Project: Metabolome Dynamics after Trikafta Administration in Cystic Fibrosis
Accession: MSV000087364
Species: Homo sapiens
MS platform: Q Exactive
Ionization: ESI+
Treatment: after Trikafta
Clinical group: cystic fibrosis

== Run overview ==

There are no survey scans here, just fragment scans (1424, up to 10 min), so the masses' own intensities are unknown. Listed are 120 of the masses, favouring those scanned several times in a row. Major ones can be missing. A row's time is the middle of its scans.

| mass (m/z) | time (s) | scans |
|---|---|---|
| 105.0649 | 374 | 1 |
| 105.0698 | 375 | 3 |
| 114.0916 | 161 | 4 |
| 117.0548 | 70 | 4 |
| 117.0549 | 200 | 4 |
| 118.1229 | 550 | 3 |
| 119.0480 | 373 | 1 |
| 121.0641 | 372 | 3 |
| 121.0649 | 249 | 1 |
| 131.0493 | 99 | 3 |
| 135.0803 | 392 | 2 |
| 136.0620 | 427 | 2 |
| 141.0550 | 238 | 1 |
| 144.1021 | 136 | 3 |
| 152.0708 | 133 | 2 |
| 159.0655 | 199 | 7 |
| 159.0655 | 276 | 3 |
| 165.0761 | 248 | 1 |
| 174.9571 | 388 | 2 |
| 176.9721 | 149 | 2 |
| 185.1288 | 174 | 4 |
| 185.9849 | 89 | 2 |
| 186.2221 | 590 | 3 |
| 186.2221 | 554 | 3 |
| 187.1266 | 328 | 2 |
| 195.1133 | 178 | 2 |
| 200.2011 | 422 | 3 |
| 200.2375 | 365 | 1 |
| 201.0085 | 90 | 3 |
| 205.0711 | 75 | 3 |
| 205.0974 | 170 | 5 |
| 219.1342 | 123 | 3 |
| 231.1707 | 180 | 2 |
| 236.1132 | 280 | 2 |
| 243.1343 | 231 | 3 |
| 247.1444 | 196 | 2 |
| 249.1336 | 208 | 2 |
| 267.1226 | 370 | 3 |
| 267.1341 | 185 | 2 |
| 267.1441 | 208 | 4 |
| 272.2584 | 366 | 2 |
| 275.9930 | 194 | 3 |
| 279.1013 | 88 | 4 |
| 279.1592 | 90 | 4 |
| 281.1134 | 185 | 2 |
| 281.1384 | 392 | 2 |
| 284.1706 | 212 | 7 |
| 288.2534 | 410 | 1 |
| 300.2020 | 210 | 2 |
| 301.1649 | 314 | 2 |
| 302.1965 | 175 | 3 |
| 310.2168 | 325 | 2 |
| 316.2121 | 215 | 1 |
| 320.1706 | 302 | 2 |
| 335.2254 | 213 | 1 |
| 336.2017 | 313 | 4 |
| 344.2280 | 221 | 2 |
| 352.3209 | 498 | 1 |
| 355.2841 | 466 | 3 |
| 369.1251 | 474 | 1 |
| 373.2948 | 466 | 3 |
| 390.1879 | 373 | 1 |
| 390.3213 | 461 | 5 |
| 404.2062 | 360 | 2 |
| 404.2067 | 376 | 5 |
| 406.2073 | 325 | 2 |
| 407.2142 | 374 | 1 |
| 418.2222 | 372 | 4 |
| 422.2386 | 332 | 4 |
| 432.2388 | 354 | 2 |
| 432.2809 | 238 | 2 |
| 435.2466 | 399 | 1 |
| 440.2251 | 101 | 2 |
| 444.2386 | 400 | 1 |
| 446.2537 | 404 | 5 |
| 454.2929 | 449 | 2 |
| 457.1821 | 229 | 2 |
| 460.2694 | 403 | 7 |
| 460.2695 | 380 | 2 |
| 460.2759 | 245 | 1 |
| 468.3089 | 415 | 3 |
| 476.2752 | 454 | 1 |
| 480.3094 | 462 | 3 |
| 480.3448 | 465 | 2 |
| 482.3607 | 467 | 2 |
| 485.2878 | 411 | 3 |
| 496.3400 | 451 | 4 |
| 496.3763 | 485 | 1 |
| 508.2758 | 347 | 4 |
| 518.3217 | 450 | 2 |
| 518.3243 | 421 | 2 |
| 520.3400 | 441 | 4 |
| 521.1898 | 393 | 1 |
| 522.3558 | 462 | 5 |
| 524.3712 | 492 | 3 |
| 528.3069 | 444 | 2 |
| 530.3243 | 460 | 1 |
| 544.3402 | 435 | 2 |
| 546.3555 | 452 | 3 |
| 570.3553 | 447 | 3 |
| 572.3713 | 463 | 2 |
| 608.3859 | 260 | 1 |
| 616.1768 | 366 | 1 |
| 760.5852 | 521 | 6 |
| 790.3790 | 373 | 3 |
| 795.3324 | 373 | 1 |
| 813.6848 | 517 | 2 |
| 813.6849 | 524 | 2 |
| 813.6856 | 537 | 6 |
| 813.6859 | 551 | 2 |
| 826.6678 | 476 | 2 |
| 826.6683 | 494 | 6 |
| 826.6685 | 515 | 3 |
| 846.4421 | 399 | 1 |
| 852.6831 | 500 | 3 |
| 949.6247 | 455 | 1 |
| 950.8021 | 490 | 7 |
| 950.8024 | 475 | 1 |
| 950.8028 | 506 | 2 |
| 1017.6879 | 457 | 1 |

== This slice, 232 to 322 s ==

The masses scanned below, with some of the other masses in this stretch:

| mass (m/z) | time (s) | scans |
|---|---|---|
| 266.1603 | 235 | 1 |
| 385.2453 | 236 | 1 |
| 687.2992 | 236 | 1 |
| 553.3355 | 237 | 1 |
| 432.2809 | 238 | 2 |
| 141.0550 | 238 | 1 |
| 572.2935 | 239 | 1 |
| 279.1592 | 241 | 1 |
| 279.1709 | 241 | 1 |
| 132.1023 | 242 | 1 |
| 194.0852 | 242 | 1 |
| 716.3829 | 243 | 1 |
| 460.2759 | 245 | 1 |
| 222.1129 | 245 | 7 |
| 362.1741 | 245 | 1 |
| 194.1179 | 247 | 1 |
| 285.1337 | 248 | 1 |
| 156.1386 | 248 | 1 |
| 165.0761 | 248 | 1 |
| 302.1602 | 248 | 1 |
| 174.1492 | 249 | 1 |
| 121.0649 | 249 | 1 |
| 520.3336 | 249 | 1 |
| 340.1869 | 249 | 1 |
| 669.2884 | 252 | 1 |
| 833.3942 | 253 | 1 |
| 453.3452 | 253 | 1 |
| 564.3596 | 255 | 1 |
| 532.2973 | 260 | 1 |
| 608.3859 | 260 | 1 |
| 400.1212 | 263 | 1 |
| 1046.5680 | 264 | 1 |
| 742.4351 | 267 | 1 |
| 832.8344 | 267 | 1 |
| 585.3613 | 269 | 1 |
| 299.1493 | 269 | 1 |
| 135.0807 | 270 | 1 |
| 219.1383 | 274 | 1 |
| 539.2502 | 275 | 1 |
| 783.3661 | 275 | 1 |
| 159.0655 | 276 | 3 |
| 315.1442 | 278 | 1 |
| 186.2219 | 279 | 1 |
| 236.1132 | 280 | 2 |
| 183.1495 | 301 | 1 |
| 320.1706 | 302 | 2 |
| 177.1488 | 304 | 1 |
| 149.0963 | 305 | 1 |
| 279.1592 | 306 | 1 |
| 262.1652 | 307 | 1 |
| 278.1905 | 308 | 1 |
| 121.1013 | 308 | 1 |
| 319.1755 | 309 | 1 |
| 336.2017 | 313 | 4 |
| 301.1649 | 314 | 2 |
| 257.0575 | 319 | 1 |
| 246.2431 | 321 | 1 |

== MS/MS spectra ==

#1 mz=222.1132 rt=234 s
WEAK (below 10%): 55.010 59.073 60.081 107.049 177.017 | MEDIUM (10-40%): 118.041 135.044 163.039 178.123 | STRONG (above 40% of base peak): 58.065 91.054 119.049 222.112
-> Ion formula C12H16NO3+; adduct and structure open.
Assigned peaks:
- 58.065 C3H8N+
- 60.081 C3H10N+
- 91.054 C7H7+
- 107.049 C7H7O+
- 118.041 C8H6O+•
- 119.049 C8H7O+
- 135.044 C8H7O2+
- 163.039 C9H7O3+
- 178.123 C11H16NO+
- 222.112 C12H16NO3+ precursor

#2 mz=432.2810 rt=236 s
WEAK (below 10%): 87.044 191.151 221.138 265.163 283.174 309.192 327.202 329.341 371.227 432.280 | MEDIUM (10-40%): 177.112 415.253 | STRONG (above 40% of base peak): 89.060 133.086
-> [M+NH4]+ of C18H38O10, probably Nonaethylene glycol, OCCOCCOCCOCCOCCOCCOCCOCCOCCO. Class: Organooxygen compounds.
Possible structures for C18H38O10 [M+NH4]+ (probability):
- Nonaethylene glycol, OCCOCCOCCOCCOCCOCCOCCOCCOCCO, p=0.88
- other, p=0.12
Assigned peaks:
- 89.060 C4H9O2+
- 133.086 C6H13O3+
- 177.112 C8H17O4+
- 221.138 C10H21O5+
- 415.253 C18H39O10+
- 432.280 C18H42NO10+ precursor

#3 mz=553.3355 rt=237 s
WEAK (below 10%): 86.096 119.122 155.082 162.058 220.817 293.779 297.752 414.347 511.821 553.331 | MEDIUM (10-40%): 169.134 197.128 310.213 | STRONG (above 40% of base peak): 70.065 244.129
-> Best ion formula, uncertain: C26H45N6O7+. This ion alone may not settle the call.
Assigned peaks:
- 70.065 C4H8N+
- 86.096 C5H12N+
- 155.082 C7H11N2O2+
- 169.134 C9H17N2O+
- 197.128 C10H17N2O2+
- 244.129 C10H18N3O4+
- 310.213 C16H28N3O3+
- 553.331 C26H45N6O7+ precursor

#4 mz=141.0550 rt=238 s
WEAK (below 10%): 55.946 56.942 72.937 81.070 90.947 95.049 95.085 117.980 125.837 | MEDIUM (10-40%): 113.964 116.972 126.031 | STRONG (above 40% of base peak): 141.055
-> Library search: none. No confident formula. Mass differences fit CH2O2 to 95.049. Small ions: 95.049 C6H7O+, 81.070 C6H9+.

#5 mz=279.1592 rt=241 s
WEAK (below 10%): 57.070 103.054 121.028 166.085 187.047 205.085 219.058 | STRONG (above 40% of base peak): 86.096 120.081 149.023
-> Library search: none. No confident formula. Small ions: 120.081 C8H10N+, 86.096 C5H12N+. Possible markers: 120.081 (phenylalanine immonium), 86.096 (leucine or isoleucine immonium).

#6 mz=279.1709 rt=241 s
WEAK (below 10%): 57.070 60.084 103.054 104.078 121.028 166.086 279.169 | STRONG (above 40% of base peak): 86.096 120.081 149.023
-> Likely formula C15H22N2O3 ([M+H]+, ion C15H23N2O3+). Class: Carboxylic acids and derivatives.
Possible structures for C15H22N2O3 [M+H]+ (probability):
- H-Leu-Phe-OH, CC(C)CC(N)C(=O)NC(Cc1ccccc1)C(=O)O, p=0.12
- H-Phe-Leu-OH, CC(C)CC(NC(=O)C(N)Cc1ccccc1)C(=O)O, p=0.06
- H-Ile-Phe, CCC(C)C(N)C(=O)NC(Cc1ccccc1)C(=O)O, p=0.05
- Phenylalanylisoleucine, CCC(C)C(NC(=O)C(N)Cc1ccccc1)C(=O)O, p=0.03
- other, p=0.74
Assigned peaks:
- 86.096 C5H12N+
- 120.081 C8H10N+
- 149.023 C8H5O3+
- 166.086 C9H12NO2+
- 279.169 C15H23N2O3+ precursor

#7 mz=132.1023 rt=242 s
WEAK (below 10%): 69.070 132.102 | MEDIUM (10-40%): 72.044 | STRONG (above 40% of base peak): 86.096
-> Likely formula C6H13NO2 ([M+H]+, ion C6H14NO2+). Class: Carboxylic acids and derivatives.
Possible structures for C6H13NO2 [M+H]+ (probability):
- Leucine, CC(C)CC(N)C(=O)O, p=0.32
- Isoleucine, CCC(C)C(N)C(=O)O, p=0.08
- other, p=0.60
Assigned peaks:
- 72.044 C3H6NO+
- 86.096 C5H12N+
- 132.102 C6H14NO2+ precursor

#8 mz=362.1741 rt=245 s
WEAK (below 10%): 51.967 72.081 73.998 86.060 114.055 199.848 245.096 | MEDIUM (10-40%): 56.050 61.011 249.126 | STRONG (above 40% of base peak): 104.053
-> Likely formula C15H27N3O5S ([M+H]+, ion C15H28N3O5S+). Class: Carboxylic acids and derivatives.
Possible structures for C15H27N3O5S [M+H]+ (probability):
- CSCCC(NC(=O)C(C)NC(C)=O)C(=O)NC(C(=O)O)C(C)C (in silico), p=0.15
- other, p=0.85
Assigned peaks:
- 56.050 C3H6N+
- 61.011 C2H5S+
- 72.081 C4H10N+
- 86.060 C4H8NO+
- 104.053 C4H10NS+
- 114.055 C5H8NO2+
- 245.096 C10H17N2O3S+
- 249.126 C10H21N2O3S+

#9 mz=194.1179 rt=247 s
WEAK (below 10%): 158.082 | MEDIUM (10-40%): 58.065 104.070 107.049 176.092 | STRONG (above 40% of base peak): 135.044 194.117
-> [M]+ of C11H16NO2; best candidate, uncertain: (4-carboxyphenyl)methyl-trimethylazanium, C[N+](C)(C)Cc1ccc(C(=O)O)cc1.
Possible structures for C11H16NO2 [M]+ (probability):
- (4-carboxyphenyl)methyl-trimethylazanium, C[N+](C)(C)Cc1ccc(C(=O)O)cc1, p=0.55
- (3-carboxyphenyl)methyl-trimethylazanium, C[N+](C)(C)Cc1cccc(C(=O)O)c1, p=0.06
- other, p=0.39
Assigned peaks:
- 58.065 C3H8N+
- 104.070 C4H10NO2+
- 107.049 C7H7O+
- 135.044 C8H7O2+
- 194.117 C11H16NO2+ precursor

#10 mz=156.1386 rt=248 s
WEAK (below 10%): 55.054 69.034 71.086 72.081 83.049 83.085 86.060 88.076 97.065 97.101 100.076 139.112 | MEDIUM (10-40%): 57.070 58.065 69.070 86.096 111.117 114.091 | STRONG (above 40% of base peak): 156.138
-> Probably FA 9:1 amide, C9H17NO, as [M+H]+.
Assigned peaks:
- 55.054 C4H7+
- 57.070 C4H9+
- 58.065 C3H8N+
- 69.070 C5H9+
- 71.086 C5H11+
- 83.049 C5H7O+
- 83.085 C6H11+
- 86.060 C4H8NO+
- 86.096 C5H12N+
- 97.065 C6H9O+
- 97.101 C7H13+
- 100.076 C5H10NO+
- 111.117 C8H15+
- 114.091 C6H12NO+
- 139.112 C9H15O+
- 156.138 C9H18NO+ precursor

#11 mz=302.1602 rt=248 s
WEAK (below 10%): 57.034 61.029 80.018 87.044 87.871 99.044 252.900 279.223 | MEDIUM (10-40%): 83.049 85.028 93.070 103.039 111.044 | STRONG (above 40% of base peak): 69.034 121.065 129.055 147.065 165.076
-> Likely formula C14H20O6 ([M+NH4]+, ion C14H24NO6+).
Possible structures for C14H20O6 [M+NH4]+ (probability):
- Cc1ccc(C2OC(CO)C(O)C(C(O)CO)O2)cc1, p=0.17
- Cc1ccc(C2OCC(O)C(C(O)C(O)CO)O2)cc1, p=0.12
- other, p=0.71
Assigned peaks:
- 57.034 C3H5O+
- 61.029 C2H5O2+
- 69.034 C4H5O+
- 83.049 C5H7O+
- 85.028 C4H5O2+
- 87.044 C4H7O2+
- 93.070 C7H9+
- 99.044 C5H7O2+
- 103.039 C4H7O3+
- 111.044 C6H7O2+
- 121.065 C8H9O+
- 129.055 C6H9O3+
- 147.065 C6H11O4+
- 165.076 C6H13O5+

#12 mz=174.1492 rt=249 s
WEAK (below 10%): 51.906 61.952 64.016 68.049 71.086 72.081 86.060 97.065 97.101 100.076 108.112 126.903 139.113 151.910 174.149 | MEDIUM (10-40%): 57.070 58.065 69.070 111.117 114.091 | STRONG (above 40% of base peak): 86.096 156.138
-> Likely formula C9H19NO2 ([M+H]+, ion C9H20NO2+).
Assigned peaks:
- 57.070 C4H9+
- 58.065 C3H8N+
- 69.070 C5H9+
- 71.086 C5H11+
- 86.096 C5H12N+
- 97.101 C7H13+
- 100.076 C5H10NO+
- 111.117 C8H15+
- 114.091 C6H12NO+
- 156.138 C9H18NO+
- 174.149 C9H20NO2+ precursor

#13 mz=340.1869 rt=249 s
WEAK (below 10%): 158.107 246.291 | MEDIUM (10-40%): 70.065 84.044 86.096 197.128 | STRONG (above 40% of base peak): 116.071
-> Tentatively CCC(C)C(NC(=O)C1CCC(=O)N1)C(=O)N1CCCC1C(=O)O or a related isomer (C16H25N3O5, [M+H]+).
Assigned peaks:
- 70.065 C4H8N+
- 84.044 C4H6NO+
- 86.096 C5H12N+
- 116.071 C5H10NO2+
- 197.128 C10H17N2O2+

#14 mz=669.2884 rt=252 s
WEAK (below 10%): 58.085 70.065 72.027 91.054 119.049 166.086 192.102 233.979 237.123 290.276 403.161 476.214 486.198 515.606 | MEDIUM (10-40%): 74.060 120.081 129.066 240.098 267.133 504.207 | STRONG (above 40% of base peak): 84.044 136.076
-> Likely formula C32H40N6O10 ([M+H]+, ion C32H41N6O10+). Class: Polypeptides.
Possible structures for C32H40N6O10 [M+H]+ (probability):
- CC(O)C(NC(=O)C(Cc1ccc(O)cc1)NC(=O)C(CCC(N)=O)NC(=O)C1CCC(=O)N1)C(=O)NC(Cc1ccccc1)C(=O)O (in silico), p=0.17
- NC(=O)CCC(NC(=O)C1CCC(=O)N1)C(=O)NC(Cc1ccc(O)cc1)C(=O)NC(CCO)C(=O)NC(Cc1ccccc1)C(=O)O (in silico), p=0.03
- other, p=0.80
Assigned peaks:
- 70.065 C4H8N+
- 74.060 C3H8NO+
- 84.044 C4H6NO+
- 91.054 C7H7+
- 119.049 C8H7O+
- 120.081 C8H10N+
- 129.066 C5H9N2O2+
- 136.076 C8H10NO+
- 166.086 C9H12NO2+
- 192.102 C11H14NO2+
- 237.123 C12H17N2O3+
- 240.098 C10H14N3O4+
- 267.133 C11H17N5O3+•
- 403.161 C19H23N4O6+
- 476.214 C22H30N5O7+
- 486.198 C23H28N5O7+
- 504.207 C23H30N5O8+

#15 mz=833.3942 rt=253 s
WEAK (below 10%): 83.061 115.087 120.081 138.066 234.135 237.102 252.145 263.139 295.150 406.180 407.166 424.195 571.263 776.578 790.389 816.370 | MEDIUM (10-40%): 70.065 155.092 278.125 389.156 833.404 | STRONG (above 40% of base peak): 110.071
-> Likely formula C40H52N10O10 ([M+H]+, ion C40H53N10O10+).
Possible structures for C40H52N10O10 [M+H]+ (probability):
- NC(=O)NCCCC(NC(=O)C(N)Cc1cnc[nH]1)C(=O)NC(CCC(=O)O)C(=O)NC(Cc1ccccc1)C(=O)N1CCCC1C(=O)NC(Cc1ccccc1)C(=O)O (in silico), p=0.20
- other, p=0.80
Assigned peaks:
- 70.065 C4H8N+
- 83.061 C4H7N2+
- 110.071 C5H8N3+
- 120.081 C8H10N+
- 155.092 C6H11N4O+
- 234.135 C11H16N5O+
- 263.139 C14H19N2O3+
- 278.125 C12H16N5O3+
- 295.150 C11H23N2O7+
- 571.263 C26H35N8O7+
- 790.389 C39H52N9O9+

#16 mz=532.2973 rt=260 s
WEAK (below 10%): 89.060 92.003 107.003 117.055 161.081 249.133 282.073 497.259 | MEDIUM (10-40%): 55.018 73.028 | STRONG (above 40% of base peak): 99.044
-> Likely formula C22H42O13 ([M+NH4]+, ion C22H46NO13+).
Possible structures for C22H42O13 [M+NH4]+ (probability):
- O=C(O)CCOCCOCCOCCOCCOCCOCCOCCOCCOCCC(=O)O, p=0.38
- O=C(CCOCCC(=O)OCCOCCOCCOCCO)OCCOCCOCCOCCO (in silico), p=0.05
- other, p=0.57
Assigned peaks:
- 55.018 C3H3O+
- 73.028 C3H5O2+
- 89.060 C4H9O2+
- 99.044 C5H7O2+
- 117.055 C5H9O3+
- 161.081 C7H13O4+
- 249.133 C11H21O6+

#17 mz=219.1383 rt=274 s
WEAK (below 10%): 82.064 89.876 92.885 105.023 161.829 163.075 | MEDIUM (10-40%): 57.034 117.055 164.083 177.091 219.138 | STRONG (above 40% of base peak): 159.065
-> Ion formula C14H19O2+; adduct and structure open. This scan alone may not settle the call. Much of the strong signal is not assigned to this ion.

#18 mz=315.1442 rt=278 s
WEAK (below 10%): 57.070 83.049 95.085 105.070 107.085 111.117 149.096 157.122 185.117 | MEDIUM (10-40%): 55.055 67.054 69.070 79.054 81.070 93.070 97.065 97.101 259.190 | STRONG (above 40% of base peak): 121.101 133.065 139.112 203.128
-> Best ion formula, uncertain: C15H23O7+.
Assigned peaks:
- 55.055 C4H7+
- 57.070 C4H9+
- 67.054 C5H7+
- 69.070 C5H9+
- 79.054 C6H7+
- 81.070 C6H9+
- 83.049 C5H7O+
- 93.070 C7H9+
- 95.085 C7H11+
- 97.065 C6H9O+
- 97.101 C7H13+
- 105.070 C8H9+
- 107.085 C8H11+
- 111.117 C8H15+
- 121.101 C9H13+
- 133.065 C9H9O+
- 139.112 C9H15O+
- 149.096 C10H13O+
- 157.122 C9H17O2+
- 185.117 C10H17O3+
- 203.128 C10H19O4+

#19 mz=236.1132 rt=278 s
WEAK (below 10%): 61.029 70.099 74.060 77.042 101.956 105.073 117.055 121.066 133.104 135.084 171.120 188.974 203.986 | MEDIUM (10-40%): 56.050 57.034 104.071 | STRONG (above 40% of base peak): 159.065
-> Ion formula C9H18NO6+; adduct and structure open.
Assigned peaks:
- 57.034 C3H5O+
- 117.055 C5H9O3+
- 159.065 C7H11O4+

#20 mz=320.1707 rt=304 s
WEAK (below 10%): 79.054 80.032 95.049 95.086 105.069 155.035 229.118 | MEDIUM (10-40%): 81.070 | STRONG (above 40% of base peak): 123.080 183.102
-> Likely formula C14H22O7 ([M+NH4]+, ion C14H26NO7+).
Possible structures for C14H22O7 [M+NH4]+ (probability):
- (3,4-diacetyloxy-5,6-dimethyloxan-2-yl)methyl acetate, CC(=O)OCC1OC(C)C(C)C(OC(C)=O)C1OC(C)=O, p=0.10
- CC(=O)OCC1OC(C)C(OC(C)=O)C(OC(C)=O)C1C, p=0.03
- other, p=0.87
Assigned peaks:
- 79.054 C6H7+
- 81.070 C6H9+
- 95.049 C6H7O+
- 95.086 C7H11+
- 105.069 C8H9+
- 123.080 C8H11O+
- 183.102 C10H15O3+

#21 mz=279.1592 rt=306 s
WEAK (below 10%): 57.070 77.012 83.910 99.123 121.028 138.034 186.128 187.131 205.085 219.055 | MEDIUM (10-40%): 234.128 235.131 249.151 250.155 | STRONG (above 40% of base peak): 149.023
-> Likely formula C16H22O4 ([M+H]+, ion C16H23O4+). Class: Benzene and substituted derivatives.
Assigned peaks:
- 57.070 C4H9+
- 149.023 C8H5O3+

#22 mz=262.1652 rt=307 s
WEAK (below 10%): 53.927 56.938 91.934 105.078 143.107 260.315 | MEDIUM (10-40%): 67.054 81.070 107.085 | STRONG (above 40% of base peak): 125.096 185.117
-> Likely formula C12H20O5 ([M+NH4]+, ion C12H24NO5+).
Possible structures for C12H20O5 [M+NH4]+ (probability):
- (4-acetyloxy-3,6-dimethyloxan-2-yl)methyl acetate, CC(=O)OCC1OC(C)CC(OC(C)=O)C1C, p=0.05
- [(3S,4R)-6-acetyloxy-3,4-dimethyloxan-2-yl]methyl acetate, CC(=O)OCC1OC(OC(C)=O)CC(C)C1C, p=0.05
- [(4S,5R)-2-acetyloxy-4,5,6-trimethyloxan-3-yl] acetate, CC(=O)OC1OC(C)C(C)C(C)C1OC(C)=O, p=0.04
- other, p=0.86
Assigned peaks:
- 67.054 C5H7+
- 81.070 C6H9+
- 107.085 C8H11+
- 125.096 C8H13O+
- 143.107 C8H15O2+
- 185.117 C10H17O3+

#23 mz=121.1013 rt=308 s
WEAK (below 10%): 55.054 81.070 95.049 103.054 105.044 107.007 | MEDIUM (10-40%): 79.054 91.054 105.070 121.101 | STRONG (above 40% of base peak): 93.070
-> Ion formula C9H13+; adduct and structure open.
Assigned peaks:
- 55.054 C4H7+
- 79.054 C6H7+
- 81.070 C6H9+
- 91.054 C7H7+
- 93.070 C7H9+
- 105.070 C8H9+
- 121.101 C9H13+ precursor

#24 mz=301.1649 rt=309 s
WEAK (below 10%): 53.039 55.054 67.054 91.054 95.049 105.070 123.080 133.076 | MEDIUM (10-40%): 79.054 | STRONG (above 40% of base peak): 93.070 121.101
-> Likely formula C15H24O6 ([M+H]+, ion C15H25O6+).
Assigned peaks:
- 79.054 C6H7+
- 91.054 C7H7+
- 93.070 C7H9+
- 105.070 C8H9+
- 121.101 C9H13+

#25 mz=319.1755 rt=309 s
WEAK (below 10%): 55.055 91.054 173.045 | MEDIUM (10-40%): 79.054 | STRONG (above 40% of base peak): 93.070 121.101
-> Likely formula C15H26O7 ([M+H]+, ion C15H27O7+).
Possible structures for C15H26O7 [M+H]+ (probability):
- CC1=C(C)C(CCO)C(OC2OC(CO)C(O)C(O)C2O)C1, p=0.10
- CC1=C(CO)C(CCOC2OC(CO)C(O)C(O)C2O)CC1, p=0.06
- other, p=0.84
Assigned peaks:
- 55.055 C4H7+
- 79.054 C6H7+
- 91.054 C7H7+
- 93.070 C7H9+
- 121.101 C9H13+
- 173.045 C7H9O5+

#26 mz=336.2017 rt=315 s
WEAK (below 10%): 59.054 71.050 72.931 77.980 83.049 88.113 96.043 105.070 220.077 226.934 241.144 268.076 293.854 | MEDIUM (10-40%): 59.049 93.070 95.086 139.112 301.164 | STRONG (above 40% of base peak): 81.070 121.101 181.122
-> Elutes with scan 25, and together they fit one molecule, C15H26O7, as [M+H]+ there and [M+NH4]+ here. So this ion is probably C15H30NO7+.
Assigned peaks:
- 59.049 C3H7O+
- 71.050 C4H7O+
- 81.070 C6H9+
- 83.049 C5H7O+
- 93.070 C7H9+
- 95.086 C7H11+
- 105.070 C8H9+
- 121.101 C9H13+
- 139.112 C9H15O+
- 181.122 C11H17O2+
- 241.144 C13H21O4+
- 301.164 C15H25O6+

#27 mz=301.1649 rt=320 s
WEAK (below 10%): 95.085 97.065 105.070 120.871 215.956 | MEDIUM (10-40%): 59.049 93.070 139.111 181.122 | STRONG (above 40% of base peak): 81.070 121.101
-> Ion formula C15H25O6+; adduct and structure open. Class: Carboxylic acids and derivatives.
Possible structures for C15H24O6 [M+H]+ (probability):
- [3,5-bis(acetyloxymethyl)cyclohexyl]methyl acetate, CC(=O)OCC1CC(COC(C)=O)CC(COC(C)=O)C1, p=0.15
- CC(=O)OC1C(C)C(C)C(OC(C)=O)C(OC(C)=O)C1C, p=0.07
- CC(=O)OCC1CC(OC(C)=O)C(C)C(C)C1OC(C)=O, p=0.05
- other, p=0.73
Assigned peaks:
- 59.049 C3H7O+
- 81.070 C6H9+
- 93.070 C7H9+
- 95.085 C7H11+
- 97.065 C6H9O+
- 105.070 C8H9+
- 121.101 C9H13+
- 139.111 C9H15O+
- 181.122 C11H17O2+

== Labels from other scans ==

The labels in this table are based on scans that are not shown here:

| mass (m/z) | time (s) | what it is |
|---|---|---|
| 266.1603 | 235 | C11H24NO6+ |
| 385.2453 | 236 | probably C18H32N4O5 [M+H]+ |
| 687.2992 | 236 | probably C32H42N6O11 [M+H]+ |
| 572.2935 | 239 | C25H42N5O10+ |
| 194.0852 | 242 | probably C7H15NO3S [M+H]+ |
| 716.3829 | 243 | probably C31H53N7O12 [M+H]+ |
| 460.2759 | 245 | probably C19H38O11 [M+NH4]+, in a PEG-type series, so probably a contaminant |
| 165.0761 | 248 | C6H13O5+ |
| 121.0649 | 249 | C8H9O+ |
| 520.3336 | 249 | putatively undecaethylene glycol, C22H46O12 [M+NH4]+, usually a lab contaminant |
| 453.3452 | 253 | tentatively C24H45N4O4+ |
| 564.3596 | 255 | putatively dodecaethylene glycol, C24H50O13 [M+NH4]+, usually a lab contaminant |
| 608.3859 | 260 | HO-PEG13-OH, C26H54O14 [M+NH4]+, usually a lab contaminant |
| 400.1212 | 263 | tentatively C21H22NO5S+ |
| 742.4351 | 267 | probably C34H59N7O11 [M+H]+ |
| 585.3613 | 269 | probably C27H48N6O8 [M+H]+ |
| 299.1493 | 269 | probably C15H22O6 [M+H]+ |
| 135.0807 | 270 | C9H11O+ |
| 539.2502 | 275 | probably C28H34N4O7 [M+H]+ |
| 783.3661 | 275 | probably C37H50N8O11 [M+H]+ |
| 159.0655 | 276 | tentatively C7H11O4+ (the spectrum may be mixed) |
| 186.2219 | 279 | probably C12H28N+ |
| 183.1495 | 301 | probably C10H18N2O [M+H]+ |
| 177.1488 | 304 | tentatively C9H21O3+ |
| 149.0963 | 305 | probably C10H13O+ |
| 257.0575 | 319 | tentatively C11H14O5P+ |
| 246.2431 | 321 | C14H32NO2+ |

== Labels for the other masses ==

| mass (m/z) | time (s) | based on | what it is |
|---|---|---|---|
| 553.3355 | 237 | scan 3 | tentatively C26H45N6O7+ |
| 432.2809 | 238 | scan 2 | likely Nonaethylene glycol, C18H38O10 [M+NH4]+, usually a lab contaminant |
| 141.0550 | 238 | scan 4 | not assigned |
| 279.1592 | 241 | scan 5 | not assigned |
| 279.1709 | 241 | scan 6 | probably C15H22N2O3 [M+H]+ |
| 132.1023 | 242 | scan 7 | probably C6H13NO2 [M+H]+ |
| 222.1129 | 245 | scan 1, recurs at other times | C12H16NO3+ (perhaps background, or a peak's tail) |
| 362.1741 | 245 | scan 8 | probably C15H27N3O5S [M+H]+ |
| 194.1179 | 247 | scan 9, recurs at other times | tentatively (4-carboxyphenyl)methyl-trimethylazanium, C11H16NO2 [M]+, usually a lab contaminant (perhaps background, or a peak's tail) |
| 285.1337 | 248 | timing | probably [M+H]+ of the molecule that gives 302.1602 (C14H20O6) |
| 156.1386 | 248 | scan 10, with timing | likely FA 9:1 amide, C9H17NO [M+H]+, though it may just be [M+H-H2O]+ of the molecule that gives 174.1492 (C9H19NO2) |
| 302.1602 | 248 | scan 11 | probably C14H20O6 [M+NH4]+ |
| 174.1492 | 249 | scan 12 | probably C9H19NO2 [M+H]+ |
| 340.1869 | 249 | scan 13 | tentatively CCC(C)C(NC(=O)C1CCC(=O)N1)C(=O)N1CCCC1C(=O)O or an isomer, C16H25N3O5 [M+H]+ |
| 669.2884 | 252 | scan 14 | probably C32H40N6O10 [M+H]+ |
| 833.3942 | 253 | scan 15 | probably C40H52N10O10 [M+H]+ |
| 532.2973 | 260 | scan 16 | probably C22H42O13 [M+NH4]+ |
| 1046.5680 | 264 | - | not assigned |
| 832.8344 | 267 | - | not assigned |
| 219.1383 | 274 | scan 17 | probably C14H19O2+ (the spectrum may be mixed) |
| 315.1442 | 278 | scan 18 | tentatively C15H23O7+ |
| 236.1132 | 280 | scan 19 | C9H18NO6+ |
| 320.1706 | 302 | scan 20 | probably C14H22O7 [M+NH4]+ |
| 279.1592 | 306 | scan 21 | probably C16H22O4 [M+H]+ |
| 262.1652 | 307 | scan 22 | probably C12H20O5 [M+NH4]+ |
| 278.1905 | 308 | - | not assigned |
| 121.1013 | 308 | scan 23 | C9H13+ |
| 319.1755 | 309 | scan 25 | probably C15H26O7 [M+H]+ |
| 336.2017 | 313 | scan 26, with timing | probably [M+NH4]+ of the molecule that gives 319.1755 (C15H26O7) |
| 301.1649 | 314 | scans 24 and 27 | probably C15H24O6 [M+H]+ |

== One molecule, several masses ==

- At 248 s, 2 masses probably come from one molecule, C14H20O6: 302.1602 [M+NH4]+ and 285.1337 [M+H]+.
- At 309 s, 2 masses probably come from one molecule, C15H26O7: 319.1755 [M+H]+ and 336.2017 [M+NH4]+.